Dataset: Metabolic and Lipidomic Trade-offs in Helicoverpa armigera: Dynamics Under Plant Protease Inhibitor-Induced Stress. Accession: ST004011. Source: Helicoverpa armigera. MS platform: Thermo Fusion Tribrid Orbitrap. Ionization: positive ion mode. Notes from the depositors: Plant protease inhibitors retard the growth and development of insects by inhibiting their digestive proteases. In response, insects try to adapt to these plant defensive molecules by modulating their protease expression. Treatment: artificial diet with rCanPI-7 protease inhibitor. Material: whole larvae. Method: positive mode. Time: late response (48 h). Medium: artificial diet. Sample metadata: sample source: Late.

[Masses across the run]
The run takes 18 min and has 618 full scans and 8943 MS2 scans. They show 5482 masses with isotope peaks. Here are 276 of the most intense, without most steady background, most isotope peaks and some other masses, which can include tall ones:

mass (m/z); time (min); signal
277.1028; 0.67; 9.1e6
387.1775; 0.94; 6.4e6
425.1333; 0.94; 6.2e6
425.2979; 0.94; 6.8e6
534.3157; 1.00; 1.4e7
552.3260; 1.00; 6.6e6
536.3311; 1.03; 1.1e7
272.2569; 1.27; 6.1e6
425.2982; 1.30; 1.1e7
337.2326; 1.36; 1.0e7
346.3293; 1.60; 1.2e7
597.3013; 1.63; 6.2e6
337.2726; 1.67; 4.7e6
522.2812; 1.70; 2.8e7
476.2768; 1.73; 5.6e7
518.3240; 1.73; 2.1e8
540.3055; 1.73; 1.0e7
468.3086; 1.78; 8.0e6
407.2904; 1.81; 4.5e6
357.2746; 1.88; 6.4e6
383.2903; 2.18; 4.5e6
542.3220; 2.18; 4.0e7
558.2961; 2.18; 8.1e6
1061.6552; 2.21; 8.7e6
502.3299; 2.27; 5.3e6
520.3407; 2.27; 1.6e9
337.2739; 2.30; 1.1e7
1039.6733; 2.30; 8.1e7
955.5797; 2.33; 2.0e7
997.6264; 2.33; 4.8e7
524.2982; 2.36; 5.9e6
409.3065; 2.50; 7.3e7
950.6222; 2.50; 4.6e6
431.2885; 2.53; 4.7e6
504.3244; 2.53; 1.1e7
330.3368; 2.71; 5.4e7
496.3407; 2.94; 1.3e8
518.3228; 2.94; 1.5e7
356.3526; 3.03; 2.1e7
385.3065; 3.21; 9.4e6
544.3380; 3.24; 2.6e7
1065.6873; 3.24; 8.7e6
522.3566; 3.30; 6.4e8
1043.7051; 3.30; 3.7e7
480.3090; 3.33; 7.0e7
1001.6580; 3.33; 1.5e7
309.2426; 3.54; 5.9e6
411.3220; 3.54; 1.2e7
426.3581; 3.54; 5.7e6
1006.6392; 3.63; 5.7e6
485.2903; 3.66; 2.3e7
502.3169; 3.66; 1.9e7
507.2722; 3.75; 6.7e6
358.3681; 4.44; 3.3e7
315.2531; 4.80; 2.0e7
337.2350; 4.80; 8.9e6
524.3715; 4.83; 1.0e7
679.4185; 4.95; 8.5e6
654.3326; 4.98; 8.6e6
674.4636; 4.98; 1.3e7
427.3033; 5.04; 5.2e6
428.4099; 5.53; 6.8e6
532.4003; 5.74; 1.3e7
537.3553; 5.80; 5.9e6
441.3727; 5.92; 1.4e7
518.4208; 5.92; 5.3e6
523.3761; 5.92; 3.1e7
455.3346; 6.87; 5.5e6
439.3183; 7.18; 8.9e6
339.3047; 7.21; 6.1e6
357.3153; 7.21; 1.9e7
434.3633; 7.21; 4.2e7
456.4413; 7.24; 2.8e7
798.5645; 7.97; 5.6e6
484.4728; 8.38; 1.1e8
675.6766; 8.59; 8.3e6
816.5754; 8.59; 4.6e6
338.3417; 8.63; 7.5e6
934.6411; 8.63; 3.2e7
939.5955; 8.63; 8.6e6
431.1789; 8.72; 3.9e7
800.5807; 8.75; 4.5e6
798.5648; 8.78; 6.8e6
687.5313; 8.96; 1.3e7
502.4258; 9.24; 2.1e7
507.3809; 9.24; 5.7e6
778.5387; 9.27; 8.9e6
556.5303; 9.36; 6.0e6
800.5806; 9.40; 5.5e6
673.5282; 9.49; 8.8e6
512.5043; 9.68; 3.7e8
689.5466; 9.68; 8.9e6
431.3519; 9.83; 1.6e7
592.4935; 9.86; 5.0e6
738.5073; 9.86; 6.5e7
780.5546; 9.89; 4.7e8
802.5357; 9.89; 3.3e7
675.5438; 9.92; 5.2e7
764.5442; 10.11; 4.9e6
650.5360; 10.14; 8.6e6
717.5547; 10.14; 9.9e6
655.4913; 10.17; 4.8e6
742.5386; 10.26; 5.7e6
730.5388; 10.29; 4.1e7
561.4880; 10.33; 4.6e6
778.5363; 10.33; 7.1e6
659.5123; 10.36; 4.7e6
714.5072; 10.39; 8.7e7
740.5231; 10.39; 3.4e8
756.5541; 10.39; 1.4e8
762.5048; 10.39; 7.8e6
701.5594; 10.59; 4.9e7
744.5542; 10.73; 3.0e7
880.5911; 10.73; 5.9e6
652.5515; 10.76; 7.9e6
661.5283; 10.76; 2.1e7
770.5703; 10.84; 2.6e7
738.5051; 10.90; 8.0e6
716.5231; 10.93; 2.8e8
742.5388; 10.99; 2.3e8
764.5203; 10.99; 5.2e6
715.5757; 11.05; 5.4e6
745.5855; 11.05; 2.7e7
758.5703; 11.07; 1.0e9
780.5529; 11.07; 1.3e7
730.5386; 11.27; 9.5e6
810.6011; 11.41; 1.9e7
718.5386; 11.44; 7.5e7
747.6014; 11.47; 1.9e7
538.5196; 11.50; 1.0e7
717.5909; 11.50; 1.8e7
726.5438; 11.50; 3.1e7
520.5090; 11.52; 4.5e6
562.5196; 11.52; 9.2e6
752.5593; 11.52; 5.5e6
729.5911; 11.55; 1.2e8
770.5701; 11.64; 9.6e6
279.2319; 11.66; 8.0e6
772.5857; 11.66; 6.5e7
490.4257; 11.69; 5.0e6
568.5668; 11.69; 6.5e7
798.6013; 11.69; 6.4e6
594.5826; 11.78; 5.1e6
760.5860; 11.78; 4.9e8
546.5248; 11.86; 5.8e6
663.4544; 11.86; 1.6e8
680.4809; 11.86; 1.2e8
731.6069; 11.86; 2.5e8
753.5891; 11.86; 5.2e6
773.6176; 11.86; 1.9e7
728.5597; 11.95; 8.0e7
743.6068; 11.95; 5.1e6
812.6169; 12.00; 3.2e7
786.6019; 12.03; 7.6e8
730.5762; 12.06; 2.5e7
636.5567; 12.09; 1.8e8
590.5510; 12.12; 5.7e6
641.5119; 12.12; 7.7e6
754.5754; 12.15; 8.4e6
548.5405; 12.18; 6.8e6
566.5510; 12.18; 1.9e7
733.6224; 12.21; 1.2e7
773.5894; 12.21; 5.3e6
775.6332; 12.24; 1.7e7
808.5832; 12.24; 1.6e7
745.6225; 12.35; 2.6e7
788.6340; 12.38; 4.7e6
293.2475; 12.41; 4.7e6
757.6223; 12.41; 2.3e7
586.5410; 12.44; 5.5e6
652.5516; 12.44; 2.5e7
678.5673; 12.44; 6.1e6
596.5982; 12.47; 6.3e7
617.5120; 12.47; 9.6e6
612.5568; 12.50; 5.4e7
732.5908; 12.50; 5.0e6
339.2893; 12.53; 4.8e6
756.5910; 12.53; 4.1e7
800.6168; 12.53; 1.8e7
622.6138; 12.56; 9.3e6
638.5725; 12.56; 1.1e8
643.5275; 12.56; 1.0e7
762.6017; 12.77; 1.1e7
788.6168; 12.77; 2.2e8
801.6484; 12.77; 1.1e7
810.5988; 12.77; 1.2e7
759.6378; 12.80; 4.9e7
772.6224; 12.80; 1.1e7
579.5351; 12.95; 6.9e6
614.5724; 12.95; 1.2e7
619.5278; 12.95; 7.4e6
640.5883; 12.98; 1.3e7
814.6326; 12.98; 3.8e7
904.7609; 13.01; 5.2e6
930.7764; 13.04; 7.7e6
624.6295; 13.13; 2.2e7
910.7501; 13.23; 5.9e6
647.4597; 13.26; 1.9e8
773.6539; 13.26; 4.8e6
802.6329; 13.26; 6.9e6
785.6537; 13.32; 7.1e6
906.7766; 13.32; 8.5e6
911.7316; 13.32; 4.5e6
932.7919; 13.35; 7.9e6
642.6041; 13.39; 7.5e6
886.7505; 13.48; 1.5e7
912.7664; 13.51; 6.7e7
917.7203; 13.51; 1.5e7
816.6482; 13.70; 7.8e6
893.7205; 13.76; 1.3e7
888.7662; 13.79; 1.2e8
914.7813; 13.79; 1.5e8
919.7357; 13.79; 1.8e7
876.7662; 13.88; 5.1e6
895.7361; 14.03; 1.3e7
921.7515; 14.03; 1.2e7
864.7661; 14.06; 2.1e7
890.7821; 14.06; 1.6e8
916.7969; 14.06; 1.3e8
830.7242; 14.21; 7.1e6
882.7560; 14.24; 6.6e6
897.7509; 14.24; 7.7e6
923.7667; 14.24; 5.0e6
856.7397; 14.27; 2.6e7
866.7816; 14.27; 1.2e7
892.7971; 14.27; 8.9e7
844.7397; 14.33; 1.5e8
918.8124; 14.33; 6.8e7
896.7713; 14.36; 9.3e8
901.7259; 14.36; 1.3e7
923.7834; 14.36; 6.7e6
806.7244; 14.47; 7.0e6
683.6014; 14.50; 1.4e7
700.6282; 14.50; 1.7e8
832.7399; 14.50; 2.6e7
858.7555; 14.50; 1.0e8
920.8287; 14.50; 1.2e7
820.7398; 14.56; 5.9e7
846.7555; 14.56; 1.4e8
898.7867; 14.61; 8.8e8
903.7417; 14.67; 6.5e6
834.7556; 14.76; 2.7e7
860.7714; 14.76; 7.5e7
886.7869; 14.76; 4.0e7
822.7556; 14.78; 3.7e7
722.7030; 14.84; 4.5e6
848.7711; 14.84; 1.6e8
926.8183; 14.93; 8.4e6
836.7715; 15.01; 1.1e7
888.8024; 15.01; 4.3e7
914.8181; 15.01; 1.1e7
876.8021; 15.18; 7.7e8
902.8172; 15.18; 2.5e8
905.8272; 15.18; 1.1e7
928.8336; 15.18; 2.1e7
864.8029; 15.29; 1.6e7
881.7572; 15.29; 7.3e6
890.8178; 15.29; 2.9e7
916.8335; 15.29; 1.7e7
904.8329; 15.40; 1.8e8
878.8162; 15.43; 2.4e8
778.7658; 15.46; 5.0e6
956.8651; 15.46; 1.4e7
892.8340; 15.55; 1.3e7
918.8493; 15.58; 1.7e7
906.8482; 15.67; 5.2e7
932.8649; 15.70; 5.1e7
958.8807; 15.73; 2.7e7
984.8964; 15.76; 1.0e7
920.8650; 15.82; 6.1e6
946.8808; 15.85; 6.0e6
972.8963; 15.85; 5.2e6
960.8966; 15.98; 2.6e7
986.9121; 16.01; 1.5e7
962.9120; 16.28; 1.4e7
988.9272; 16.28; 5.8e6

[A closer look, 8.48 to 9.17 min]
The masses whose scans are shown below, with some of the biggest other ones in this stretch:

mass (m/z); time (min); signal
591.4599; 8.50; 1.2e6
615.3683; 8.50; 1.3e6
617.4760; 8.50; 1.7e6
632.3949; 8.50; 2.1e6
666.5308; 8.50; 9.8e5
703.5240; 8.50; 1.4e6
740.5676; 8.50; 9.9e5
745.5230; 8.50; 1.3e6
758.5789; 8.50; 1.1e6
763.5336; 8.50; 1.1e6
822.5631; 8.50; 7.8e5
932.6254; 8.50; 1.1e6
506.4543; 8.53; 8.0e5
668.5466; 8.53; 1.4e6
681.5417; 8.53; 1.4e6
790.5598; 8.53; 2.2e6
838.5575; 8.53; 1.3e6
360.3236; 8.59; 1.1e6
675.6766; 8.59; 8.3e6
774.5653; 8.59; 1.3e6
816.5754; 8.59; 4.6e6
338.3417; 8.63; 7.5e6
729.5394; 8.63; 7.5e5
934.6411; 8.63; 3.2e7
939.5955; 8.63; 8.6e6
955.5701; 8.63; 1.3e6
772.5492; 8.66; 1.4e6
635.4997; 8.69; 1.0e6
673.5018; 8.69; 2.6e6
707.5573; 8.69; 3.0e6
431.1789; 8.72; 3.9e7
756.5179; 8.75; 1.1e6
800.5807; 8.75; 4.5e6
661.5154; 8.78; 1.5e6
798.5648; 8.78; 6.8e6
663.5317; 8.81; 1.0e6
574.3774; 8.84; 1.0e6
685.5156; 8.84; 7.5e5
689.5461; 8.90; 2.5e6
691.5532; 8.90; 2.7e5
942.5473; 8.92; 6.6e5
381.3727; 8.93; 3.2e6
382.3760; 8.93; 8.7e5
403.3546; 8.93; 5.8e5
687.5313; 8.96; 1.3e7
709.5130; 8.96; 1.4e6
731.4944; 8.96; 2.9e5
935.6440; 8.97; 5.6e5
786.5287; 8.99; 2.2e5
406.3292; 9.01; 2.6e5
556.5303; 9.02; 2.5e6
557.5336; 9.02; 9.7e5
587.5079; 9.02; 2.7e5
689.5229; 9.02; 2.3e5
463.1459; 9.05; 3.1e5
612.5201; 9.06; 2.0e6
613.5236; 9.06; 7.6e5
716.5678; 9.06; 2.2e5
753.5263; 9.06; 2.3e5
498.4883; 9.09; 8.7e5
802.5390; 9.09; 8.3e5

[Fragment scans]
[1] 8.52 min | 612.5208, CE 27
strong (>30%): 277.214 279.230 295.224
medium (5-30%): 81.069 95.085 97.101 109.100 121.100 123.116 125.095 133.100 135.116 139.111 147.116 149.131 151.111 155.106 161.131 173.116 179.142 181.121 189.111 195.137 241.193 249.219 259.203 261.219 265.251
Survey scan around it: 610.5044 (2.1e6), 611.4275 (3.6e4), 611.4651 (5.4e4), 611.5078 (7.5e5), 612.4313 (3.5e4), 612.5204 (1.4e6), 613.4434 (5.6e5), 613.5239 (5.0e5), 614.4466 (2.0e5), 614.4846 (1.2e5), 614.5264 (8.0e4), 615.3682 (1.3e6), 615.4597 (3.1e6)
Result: C36H70NO6+; most likely C36H66O6 as [M+NH4]+. No structure assigned. Estimated probability 0.88.
Peak formulas, by exact mass:
  81.069 C6H9+
  95.085 C7H11+
  97.101 C7H13+
  109.100 C8H13+
  121.100 C9H13+
  123.116 C9H15+
  125.095 C8H13O+
  133.100 C10H13+
  135.116 C10H15+
  139.111 C9H15O+
  147.116 C11H15+
  149.131 C11H17+
  151.111 C10H15O+
  155.106 C9H15O2+
  161.131 C12H17+
  173.116 C9H17O3+
  179.142 C12H19O+
  181.121 C11H17O2+
  189.111 C9H17O4+
  195.137 C12H19O2+
  241.193 C18H25+
  249.219 C17H29O+
  259.203 C18H27O+
  261.219 C18H29O+
  265.251 C18H33O+
  277.214 C18H29O2+
  279.230 C18H31O2+
  295.224 C18H31O3+

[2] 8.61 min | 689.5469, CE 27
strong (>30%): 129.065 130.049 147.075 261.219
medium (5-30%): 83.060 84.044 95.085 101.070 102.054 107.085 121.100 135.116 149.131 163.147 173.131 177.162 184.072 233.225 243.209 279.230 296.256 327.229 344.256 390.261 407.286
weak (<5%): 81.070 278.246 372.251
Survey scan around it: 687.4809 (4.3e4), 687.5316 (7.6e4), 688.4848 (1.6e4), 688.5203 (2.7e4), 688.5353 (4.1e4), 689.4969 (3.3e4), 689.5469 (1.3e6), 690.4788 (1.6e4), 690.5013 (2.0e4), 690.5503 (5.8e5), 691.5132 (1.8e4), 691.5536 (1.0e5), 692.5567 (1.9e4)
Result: C41H73N2O6+; most likely C41H72N2O6 as [M+H]+. No structure assigned. Estimated probability 0.89. Class: Carboxylic acids and derivatives.
Ranked candidates for C41H72N2O6 [M+H]+:
  7% CCCCCCCCC=CCCCCCCCC(=O)OC(C)CCCC=CCC=CCCCCCCCC(=O)NC(CCC(N)=O)C(=O)O (in silico)
  5% CCCCCC=CCC=CC(CCCCCCC(=O)NC(CCC(N)=O)C(=O)O)OC(=O)CCCCCCCC=CCCCCCCCC (in silico)
  88% none of these
Peak formulas, by exact mass:
  81.070 C6H9+
  83.060 C4H7N2+
  84.044 C4H6NO+
  95.085 C7H11+
  101.070 C4H9N2O+
  102.054 C4H8NO2+
  107.085 C8H11+
  121.100 C9H13+
  129.065 C5H9N2O2+
  130.049 C5H8NO3+
  135.116 C10H15+
  147.075 C5H11N2O3+
  149.131 C11H17+
  163.147 C12H19+
  173.131 C13H17+
  177.162 C13H21+
  233.225 C17H29+
  243.209 C18H27+
  261.219 C18H29O+
  278.246 C18H32NO+
  279.230 C18H31O2+
  296.256 C18H34NO2+
  327.229 C22H31O2+
  344.256 C22H34NO2+
  372.251 C23H34NO3+
  390.261 C23H36NO4+
  407.286 C23H39N2O4+

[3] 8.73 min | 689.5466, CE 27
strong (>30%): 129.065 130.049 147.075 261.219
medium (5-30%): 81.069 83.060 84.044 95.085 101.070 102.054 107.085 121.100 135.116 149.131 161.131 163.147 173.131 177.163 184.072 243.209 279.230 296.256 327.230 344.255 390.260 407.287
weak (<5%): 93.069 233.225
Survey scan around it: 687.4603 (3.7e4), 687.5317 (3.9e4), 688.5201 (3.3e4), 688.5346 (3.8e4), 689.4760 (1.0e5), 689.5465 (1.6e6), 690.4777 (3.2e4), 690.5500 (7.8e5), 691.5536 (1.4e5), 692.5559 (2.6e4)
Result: C41H73N2O6+; most likely C41H72N2O6 as [M+H]+. No structure assigned. Estimated probability 0.89. Class: Carboxylic acids and derivatives.
Ranked candidates for C41H72N2O6 [M+H]+:
  7% CCCCCCCCC=CCCCCCCCC(=O)OC(C)CCCC=CCC=CCCCCCCCC(=O)NC(CCC(N)=O)C(=O)O (in silico)
  5% CCCCCC=CCC=CC(CCCCCCC(=O)NC(CCC(N)=O)C(=O)O)OC(=O)CCCCCCCC=CCCCCCCCC (in silico)
  88% none of these
Peak formulas, by exact mass:
  81.069 C6H9+
  83.060 C4H7N2+
  84.044 C4H6NO+
  93.069 C7H9+
  95.085 C7H11+
  101.070 C4H9N2O+
  102.054 C4H8NO2+
  107.085 C8H11+
  121.100 C9H13+
  129.065 C5H9N2O2+
  130.049 C5H8NO3+
  135.116 C10H15+
  147.075 C5H11N2O3+
  149.131 C11H17+
  161.131 C12H17+
  163.147 C12H19+
  173.131 C13H17+
  177.163 C13H21+
  233.225 C17H29+
  243.209 C18H27+
  261.219 C18H29O+
  279.230 C18H31O2+
  296.256 C18H34NO2+
  327.230 C22H31O2+
  344.255 C22H34NO2+
  407.287 C23H39N2O4+

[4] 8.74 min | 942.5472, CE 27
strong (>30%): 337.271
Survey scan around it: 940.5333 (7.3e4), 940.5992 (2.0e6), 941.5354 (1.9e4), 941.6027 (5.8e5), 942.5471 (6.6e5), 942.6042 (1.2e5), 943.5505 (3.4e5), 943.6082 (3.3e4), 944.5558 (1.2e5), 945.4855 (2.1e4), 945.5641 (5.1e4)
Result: Tentative composition C45H86NO15P2+. This ion alone may not settle the call. Estimated probability 0.88.
Peak formulas, by exact mass:
  337.271 C21H37O3+

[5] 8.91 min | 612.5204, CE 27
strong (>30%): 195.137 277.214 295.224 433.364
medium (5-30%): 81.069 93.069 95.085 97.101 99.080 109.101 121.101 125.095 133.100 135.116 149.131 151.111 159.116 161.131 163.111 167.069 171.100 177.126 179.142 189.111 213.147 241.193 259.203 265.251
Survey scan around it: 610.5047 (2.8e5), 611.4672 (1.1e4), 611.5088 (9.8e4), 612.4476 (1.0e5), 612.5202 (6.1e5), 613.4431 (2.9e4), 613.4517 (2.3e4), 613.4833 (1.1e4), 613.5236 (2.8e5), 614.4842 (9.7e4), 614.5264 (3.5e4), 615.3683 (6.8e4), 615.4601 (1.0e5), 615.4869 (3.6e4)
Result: C36H70NO6+; most likely C36H66O6 as [M+NH4]+. No structure assigned. Estimated probability 0.72.
Peak formulas, by exact mass:
  81.069 C6H9+
  93.069 C7H9+
  95.085 C7H11+
  97.101 C7H13+
  99.080 C6H11O+
  109.101 C8H13+
  121.101 C9H13+
  125.095 C8H13O+
  133.100 C10H13+
  135.116 C10H15+
  149.131 C11H17+
  151.111 C10H15O+
  159.116 C12H15+
  161.131 C12H17+
  163.111 C11H15O+
  167.069 C9H11O3+
  171.100 C9H15O3+
  177.126 C12H17O+
  179.142 C12H19O+
  189.111 C9H17O4+
  195.137 C12H19O2+
  213.147 C12H21O3+
  241.193 C18H25+
  259.203 C18H27O+
  265.251 C18H33O+
  277.214 C18H29O2+
  295.224 C18H31O3+

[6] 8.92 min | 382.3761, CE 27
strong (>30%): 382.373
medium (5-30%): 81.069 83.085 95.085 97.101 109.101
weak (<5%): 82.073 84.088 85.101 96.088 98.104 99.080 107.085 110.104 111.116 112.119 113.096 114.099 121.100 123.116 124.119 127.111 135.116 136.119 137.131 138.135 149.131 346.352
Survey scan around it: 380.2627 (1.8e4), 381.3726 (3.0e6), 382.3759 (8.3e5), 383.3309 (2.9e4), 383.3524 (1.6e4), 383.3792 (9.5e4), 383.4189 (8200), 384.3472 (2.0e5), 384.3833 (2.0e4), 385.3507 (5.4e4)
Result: C25H49O2+; most likely C25H48O2 as [M+H]+. No structure assigned. What was isolated is the M+1 isotope of that ion. Estimated probability 0.80.

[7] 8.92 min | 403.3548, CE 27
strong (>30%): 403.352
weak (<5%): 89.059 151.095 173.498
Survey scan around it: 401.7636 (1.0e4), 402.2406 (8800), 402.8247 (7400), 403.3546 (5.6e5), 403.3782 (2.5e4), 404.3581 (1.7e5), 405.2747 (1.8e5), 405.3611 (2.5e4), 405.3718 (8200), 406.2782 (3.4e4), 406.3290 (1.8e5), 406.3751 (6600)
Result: Ion formula C25H48NaO2+; adduct and structure open. This ion alone may not settle the call.

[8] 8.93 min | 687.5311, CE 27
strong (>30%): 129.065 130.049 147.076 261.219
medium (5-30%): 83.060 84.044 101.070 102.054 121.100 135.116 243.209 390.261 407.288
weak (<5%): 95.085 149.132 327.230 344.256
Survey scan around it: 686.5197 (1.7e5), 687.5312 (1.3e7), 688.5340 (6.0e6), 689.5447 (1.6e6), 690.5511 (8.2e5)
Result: [M+H]+ of C41H70N2O6; a weak lead is CCCCCC=CCC=CCCCCCCCC(=O)OC(C)CCCC=CCC=CCCCCCCCC(=O)NC(CCC(N)=O)C(=O)O or something close to it. Estimated probability 0.52.
Ranked candidates for C41H70N2O6 [M+H]+:
  29% CCCCCC=CCC=CCCCCCCCC(=O)OC(C)CCCC=CCC=CCCCCCCCC(=O)NC(CCC(N)=O)C(=O)O
  4% CCCCCC=CCC=CCCCCCCCC(=O)OC(C=CCC=CCCCCC)CCCCCCC(=O)NC(CCC(N)=O)C(=O)O (in silico)
  67% none of these
Peak formulas, by exact mass:
  83.060 C4H7N2+
  84.044 C4H6NO+
  95.085 C7H11+
  101.070 C4H9N2O+
  102.054 C4H8NO2+
  121.100 C9H13+
  129.065 C5H9N2O2+
  130.049 C5H8NO3+
  135.116 C10H15+
  147.076 C5H11N2O3+
  149.132 C11H17+
  243.209 C18H27+
  261.219 C18H29O+
  327.230 C22H31O2+
  344.256 C22H34NO2+
  390.261 C23H36NO4+
  407.288 C23H39N2O4+

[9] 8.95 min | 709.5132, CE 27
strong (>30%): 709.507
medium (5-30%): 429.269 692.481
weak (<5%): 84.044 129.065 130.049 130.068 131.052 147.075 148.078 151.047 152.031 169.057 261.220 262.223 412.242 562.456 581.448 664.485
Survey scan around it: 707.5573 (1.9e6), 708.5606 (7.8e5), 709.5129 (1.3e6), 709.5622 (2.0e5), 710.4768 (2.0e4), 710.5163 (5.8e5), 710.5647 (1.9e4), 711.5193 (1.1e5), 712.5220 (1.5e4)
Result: Comes out with scan 8, and the two masses fit one molecule, C41H70N2O6, as [M+H]+ there and [M+Na]+ here. So this ion is probably C41H70N2NaO6+.
Ranked candidates for C41H70N2O6 [M+Na]+:
  35% CCCCCC=CCC=CCCCCCCCC(=O)OC(C)CCCC=CCC=CCCCCCCCC(=O)NC(CCC(N)=O)C(=O)O
  65% none of these
Peak formulas, by exact mass:
  84.044 C4H6NO+
  129.065 C5H9N2O2+
  130.049 C5H8NO3+
  147.075 C5H11N2O3+
  151.047 C5H8N2NaO2+
  152.031 C5H7NNaO3+
  169.057 C5H10N2NaO3+
  261.220 C18H29O+
  412.242 C23H35NNaO4+
  429.269 C23H38N2NaO4+
  562.456 C36H61NNaO2+
  664.485 C40H67NNaO5+
  692.481 C41H67NNaO6+
  709.507 precursor

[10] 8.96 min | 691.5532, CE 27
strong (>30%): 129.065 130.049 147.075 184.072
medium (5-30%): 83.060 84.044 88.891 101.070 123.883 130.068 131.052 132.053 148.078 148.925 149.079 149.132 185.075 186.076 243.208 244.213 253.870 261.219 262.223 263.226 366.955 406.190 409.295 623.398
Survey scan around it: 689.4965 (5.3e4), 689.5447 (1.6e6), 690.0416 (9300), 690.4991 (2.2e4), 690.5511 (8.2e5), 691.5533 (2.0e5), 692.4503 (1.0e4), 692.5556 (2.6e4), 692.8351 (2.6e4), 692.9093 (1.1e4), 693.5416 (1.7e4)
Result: Low-mass fragments fit 149.132 C11H17+, 147.075 C5H11N2O3+, 130.049 C5H8NO3+, 129.065 C5H9N2O2+, 101.070 C4H9N2O+, 84.044 C4H6NO+, 83.060 C4H7N2+. No formula scored well. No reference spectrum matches.

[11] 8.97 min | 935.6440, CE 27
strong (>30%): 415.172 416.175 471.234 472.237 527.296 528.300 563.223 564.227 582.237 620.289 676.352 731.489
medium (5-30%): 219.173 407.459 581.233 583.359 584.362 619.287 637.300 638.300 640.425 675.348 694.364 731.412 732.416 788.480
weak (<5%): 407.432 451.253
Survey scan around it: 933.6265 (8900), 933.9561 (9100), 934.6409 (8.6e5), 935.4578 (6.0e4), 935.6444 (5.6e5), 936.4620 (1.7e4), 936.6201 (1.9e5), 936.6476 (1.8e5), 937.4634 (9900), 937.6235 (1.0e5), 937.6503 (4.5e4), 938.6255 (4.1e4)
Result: Tentative composition C56H88NO10+. What was isolated is the M+1 isotope of that ion.

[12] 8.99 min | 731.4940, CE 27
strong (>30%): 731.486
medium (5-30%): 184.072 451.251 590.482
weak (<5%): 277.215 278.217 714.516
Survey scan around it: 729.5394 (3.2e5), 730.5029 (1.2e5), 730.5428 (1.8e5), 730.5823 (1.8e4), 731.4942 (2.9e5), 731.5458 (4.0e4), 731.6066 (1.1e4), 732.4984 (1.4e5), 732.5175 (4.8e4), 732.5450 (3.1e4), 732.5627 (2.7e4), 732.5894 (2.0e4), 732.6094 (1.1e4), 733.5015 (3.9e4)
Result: Comes out with scan 8, and together they fit one molecule, C41H70N2O6, as [M+H]+ there and [M+2Na-H]+ here. Going by this scan only: Formula candidates: C38H68N4NaO8+, score 0.18. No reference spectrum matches.

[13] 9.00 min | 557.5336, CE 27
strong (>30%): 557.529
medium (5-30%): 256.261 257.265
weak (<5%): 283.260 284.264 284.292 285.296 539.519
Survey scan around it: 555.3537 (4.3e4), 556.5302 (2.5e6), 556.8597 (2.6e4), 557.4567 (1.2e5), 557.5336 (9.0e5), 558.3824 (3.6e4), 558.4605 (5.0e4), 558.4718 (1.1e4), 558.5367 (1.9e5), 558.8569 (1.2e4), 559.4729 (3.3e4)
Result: Tentative composition C34H70NO4+. What was isolated is the M+1 isotope of that ion.

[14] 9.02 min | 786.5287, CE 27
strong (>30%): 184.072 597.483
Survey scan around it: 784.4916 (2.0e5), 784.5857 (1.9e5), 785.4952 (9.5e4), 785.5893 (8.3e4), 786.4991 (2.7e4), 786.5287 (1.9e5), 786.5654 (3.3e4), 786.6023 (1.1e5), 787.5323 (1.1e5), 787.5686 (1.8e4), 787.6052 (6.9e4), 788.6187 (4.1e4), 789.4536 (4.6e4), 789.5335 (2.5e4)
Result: Tentative composition C42H77NO10P+. Estimated probability 0.70.
Peak formulas, by exact mass:
  184.072 C5H15NO4P+

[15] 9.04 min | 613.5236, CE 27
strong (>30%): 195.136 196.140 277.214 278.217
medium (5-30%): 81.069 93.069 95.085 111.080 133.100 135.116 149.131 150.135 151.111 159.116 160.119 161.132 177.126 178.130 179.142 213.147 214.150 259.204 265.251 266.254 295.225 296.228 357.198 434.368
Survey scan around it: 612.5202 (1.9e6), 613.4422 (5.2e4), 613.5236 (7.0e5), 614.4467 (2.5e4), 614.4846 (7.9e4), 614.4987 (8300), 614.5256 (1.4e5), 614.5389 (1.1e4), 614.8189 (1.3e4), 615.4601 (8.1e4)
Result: Tentative composition C36H70NO6+. What was isolated is the M+1 isotope of that ion. Estimated probability 0.73.

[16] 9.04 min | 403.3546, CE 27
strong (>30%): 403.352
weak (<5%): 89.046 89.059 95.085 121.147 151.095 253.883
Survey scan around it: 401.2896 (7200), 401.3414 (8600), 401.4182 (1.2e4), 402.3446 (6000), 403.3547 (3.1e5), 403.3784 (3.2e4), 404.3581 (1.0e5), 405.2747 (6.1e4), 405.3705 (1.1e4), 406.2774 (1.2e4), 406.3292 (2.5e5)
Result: Ion formula C25H48NaO2+; adduct and structure open. This ion alone may not settle the call.

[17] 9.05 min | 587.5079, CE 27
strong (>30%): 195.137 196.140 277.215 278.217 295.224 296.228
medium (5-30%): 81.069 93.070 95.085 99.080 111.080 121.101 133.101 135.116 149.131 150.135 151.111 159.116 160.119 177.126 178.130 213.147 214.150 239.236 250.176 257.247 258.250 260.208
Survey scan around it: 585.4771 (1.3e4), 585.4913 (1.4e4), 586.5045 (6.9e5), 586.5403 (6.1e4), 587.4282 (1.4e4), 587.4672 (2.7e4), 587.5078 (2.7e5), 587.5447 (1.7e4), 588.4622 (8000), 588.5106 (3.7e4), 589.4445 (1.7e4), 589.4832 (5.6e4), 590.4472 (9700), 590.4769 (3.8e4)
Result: C34H68NO6+; most likely C34H64O6 as [M+NH4]+. No structure assigned. Estimated probability 0.85. Class: Fatty Acyls. What was isolated is the M+1 isotope of that ion.

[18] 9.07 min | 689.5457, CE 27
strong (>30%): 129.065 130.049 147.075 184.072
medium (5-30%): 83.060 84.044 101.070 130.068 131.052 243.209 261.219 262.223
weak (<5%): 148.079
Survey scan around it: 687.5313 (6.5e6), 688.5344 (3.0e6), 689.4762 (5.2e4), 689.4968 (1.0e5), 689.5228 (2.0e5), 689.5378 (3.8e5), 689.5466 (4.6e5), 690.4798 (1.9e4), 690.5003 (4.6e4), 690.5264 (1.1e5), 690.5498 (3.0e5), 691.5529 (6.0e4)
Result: Low-mass fragments fit 147.075 C5H11N2O3+, 130.049 C5H8NO3+, 129.065 C5H9N2O2+, 101.070 C4H9N2O+, 84.044 C4H6NO+, 83.060 C4H7N2+. No formula scored well. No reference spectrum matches. The spectrum may be mixed.

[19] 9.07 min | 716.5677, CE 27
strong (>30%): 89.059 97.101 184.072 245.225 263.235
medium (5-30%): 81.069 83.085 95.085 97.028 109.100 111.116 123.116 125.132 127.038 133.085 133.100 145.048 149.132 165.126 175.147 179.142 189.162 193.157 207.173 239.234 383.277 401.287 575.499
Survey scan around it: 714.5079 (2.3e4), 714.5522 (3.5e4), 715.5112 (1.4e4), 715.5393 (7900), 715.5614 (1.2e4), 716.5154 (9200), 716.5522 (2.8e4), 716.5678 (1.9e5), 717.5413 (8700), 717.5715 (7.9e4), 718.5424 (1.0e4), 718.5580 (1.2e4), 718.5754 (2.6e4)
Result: C40H78NO9+ fits the precursor's mass; [M+H]+ of C40H77NO9. Structure not assigned.
Peak formulas, by exact mass:
  81.069 C6H9+
  83.085 C6H11+
  95.085 C7H11+
  97.028 C5H5O2+
  97.101 C7H13+
  109.100 C8H13+
  111.116 C8H15+
  123.116 C9H15+
  125.132 C9H17+
  127.038 C6H7O3+
  133.100 C10H13+
  145.048 C6H9O4+
  149.132 C11H17+
  165.126 C11H17O+
  175.147 C13H19+
  179.142 C12H19O+
  189.162 C14H21+
  193.157 C13H21O+
  207.173 C14H23O+
  245.225 C18H29+
  263.235 C18H31O+
  383.277 C22H39O5+
  401.287 C22H41O6+
  575.499 C37H67O4+

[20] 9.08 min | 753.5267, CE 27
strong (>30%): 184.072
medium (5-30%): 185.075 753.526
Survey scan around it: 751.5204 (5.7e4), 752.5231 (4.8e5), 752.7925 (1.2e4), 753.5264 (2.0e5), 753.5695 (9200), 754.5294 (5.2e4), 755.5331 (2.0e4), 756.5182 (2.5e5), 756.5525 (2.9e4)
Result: Lipid PC 34:5 (C42H74NO8P, [M+H]+); chains and positions are not fixed. What was isolated is the M+1 isotope of that ion. Estimated probability 0.90.

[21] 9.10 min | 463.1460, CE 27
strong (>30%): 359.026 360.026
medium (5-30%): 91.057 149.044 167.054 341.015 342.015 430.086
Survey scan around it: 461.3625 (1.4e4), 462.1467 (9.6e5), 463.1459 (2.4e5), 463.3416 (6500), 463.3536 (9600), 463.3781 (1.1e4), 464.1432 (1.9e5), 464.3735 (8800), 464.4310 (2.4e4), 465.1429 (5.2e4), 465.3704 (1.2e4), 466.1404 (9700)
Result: Reads as siloxane background ion. This scan alone may not settle the call. Estimated probability 0.93.

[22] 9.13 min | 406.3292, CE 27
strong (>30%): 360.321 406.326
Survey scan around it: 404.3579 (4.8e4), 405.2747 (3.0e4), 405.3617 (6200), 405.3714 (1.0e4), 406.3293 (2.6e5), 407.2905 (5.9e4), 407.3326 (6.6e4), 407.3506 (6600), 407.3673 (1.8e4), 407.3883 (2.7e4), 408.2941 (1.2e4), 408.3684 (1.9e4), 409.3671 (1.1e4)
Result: Ion formula C23H45NNaO3+; adduct and structure open. This scan alone may not settle the call. Estimated probability 0.90.
Ranked candidates for C23H45NO3 [M+Na]+:
  18% Serinolamide A, CCCCCCCCCCCCCC=CCCC(=O)N(C)C(CO)COC
  3% 11-(dodecanoylamino)undecanoic acid, CCCCCCCCCCCC(=O)NCCCCCCCCCCC(=O)O
  79% none of these
Peak formulas, by exact mass:
  360.321 C22H43NNaO+
  406.326 precursor

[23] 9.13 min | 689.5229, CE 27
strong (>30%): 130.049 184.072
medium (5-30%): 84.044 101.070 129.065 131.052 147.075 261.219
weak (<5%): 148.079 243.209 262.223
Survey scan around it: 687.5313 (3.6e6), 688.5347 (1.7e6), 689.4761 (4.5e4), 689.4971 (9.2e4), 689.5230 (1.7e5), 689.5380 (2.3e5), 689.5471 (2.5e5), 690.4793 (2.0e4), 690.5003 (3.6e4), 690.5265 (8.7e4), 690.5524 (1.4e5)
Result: C37H74N2O7P+; most likely C37H70NO7P as [M+NH4]+. No structure assigned. This scan alone may not settle the call. Estimated probability 0.70. The spectrum may be mixed.
Peak formulas, by exact mass:
  84.044 C4H6NO+
  101.070 C4H9N2O+
  129.065 C5H9N2O2+
  130.049 C5H8NO3+
  147.075 C5H11N2O3+
  184.072 C5H15NO4P+
  243.209 C18H27+
  261.219 C18H29O+

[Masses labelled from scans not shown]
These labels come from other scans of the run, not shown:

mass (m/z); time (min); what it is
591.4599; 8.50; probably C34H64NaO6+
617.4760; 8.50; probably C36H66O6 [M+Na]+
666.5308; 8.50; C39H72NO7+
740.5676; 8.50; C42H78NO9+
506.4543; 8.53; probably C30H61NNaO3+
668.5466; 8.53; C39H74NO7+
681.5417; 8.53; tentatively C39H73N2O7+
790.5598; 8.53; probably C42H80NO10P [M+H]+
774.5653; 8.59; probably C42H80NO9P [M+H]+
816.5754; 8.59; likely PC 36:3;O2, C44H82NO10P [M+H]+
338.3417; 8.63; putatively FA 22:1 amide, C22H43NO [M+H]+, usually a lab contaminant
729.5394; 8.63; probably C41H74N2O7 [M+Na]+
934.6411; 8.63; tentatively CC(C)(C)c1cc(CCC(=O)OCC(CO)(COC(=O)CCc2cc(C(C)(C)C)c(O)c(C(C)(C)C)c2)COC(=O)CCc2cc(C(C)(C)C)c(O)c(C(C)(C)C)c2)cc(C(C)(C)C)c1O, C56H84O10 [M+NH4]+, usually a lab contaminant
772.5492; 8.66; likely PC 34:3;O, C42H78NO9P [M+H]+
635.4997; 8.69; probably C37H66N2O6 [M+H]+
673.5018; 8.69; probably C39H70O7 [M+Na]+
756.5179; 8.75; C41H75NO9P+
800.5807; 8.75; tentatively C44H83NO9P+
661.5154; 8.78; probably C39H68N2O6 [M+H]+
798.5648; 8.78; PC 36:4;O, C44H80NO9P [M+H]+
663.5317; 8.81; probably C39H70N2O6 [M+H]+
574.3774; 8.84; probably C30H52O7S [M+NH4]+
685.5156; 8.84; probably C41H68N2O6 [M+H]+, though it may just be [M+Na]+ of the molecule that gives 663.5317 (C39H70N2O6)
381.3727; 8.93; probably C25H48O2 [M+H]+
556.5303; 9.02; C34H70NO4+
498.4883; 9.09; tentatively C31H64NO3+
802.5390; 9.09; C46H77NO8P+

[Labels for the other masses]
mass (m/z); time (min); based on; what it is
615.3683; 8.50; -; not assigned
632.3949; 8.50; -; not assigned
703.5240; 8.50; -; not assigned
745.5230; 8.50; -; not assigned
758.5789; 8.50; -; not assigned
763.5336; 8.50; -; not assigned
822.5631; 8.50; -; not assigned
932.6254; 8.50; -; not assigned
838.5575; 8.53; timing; probably [M+Na]+ of the molecule that gives 816.5754 (likely PC 36:3;O2)
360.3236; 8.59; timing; probably [M+Na]+ of the molecule that gives 338.3417 (putatively FA 22:1 amide), usually a lab contaminant
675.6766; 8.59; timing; probably [2M+H]+ of the molecule that gives 338.3417 (putatively FA 22:1 amide), usually a lab contaminant
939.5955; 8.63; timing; probably [M+Na]+ of the molecule that gives 934.6411 (C56H84O10), usually a lab contaminant
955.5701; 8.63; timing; probably [M+K]+ of the molecule that gives 934.6411 (C56H84O10), usually a lab contaminant
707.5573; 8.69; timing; probably [M+H]+ of the molecule that gives 729.5394 (C41H74N2O7)
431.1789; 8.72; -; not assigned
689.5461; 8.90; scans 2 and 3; probably C41H72N2O6 [M+H]+
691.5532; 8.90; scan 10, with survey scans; probably an isotope peak of 689.5461
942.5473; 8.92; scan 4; tentatively C45H86NO15P2+
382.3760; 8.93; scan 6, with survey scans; probably an isotope peak of 381.3727
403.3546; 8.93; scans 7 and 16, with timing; probably [M+Na]+ of the molecule that gives 381.3727 (C25H48O2)
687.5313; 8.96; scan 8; tentatively CCCCCC=CCC=CCCCCCCCC(=O)OC(C)CCCC=CCC=CCCCCCCCC(=O)NC(CCC(N)=O)C(=O)O or an isomer, C41H70N2O6 [M+H]+
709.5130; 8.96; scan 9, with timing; probably [M+Na]+ of the molecule that gives 687.5313 (C41H70N2O6)
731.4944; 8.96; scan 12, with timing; probably [M+2Na-H]+ of the molecule that gives 687.5313 (C41H70N2O6)
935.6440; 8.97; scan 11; perhaps an isotope peak of C56H88NO10+
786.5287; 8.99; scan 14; tentatively C42H77NO10P+
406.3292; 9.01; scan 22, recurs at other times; probably C23H45NNaO3+ (perhaps background, or a peak's tail)
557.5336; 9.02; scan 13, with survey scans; probably an isotope peak of 556.5303
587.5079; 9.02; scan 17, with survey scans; probably an isotope peak of 586.5045
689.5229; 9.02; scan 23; probably C37H70NO7P [M+NH4]+ (the spectrum may be mixed)
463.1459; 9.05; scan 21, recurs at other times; probably a siloxane background ion (perhaps background, or a peak's tail)
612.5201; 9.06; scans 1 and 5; probably C36H66O6 [M+NH4]+
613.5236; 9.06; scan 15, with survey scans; probably an isotope peak of 612.5201
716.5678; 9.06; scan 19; probably C40H77NO9 [M+H]+
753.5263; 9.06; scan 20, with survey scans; probably an isotope peak of 752.5232

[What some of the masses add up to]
- At 8.59 min, 2 masses probably come from one molecule, likely PC 36:3;O2 (C44H82NO10P): 816.5754 [M+H]+ and 838.5575 [M+Na]+.
- At 8.63 min, 3 masses probably come from one molecule, putatively FA 22:1 amide (C22H43NO), usually a lab contaminant: 338.3417 [M+H]+, 360.3236 [M+Na]+ and 675.6766 [2M+H]+.
- At 8.63 min, 3 masses probably come from one molecule, tentatively CC(C)(C)c1cc(CCC(=O)OCC(CO)(COC(=O)CCc2cc(C(C)(C)C)c(O)c(C(C)(C)C)c2)COC(=O)CCc2cc(C(C)(C)C)c(O)c(C(C)(C)C)c2)cc(C(C)(C)C)c1O (C56H84O10), usually a lab contaminant: 934.6411 [M+NH4]+, 939.5955 [M+Na]+ and 955.5701 [M+K]+.
- At 8.63 min, 2 masses probably come from one molecule, C41H74N2O7: 729.5394 [M+Na]+ and 707.5573 [M+H]+.
- At 8.93 min, 2 masses probably come from one molecule, C25H48O2: 381.3727 [M+H]+ and 403.3546 [M+Na]+.
- At 8.96 min, 3 masses probably come from one molecule, tentatively CCCCCC=CCC=CCCCCCCCC(=O)OC(C)CCCC=CCC=CCCCCCCCC(=O)NC(CCC(N)=O)C(=O)O or an isomer (C41H70N2O6): 687.5313 [M+H]+, 709.5130 [M+Na]+ and 731.4944 [M+2Na-H]+.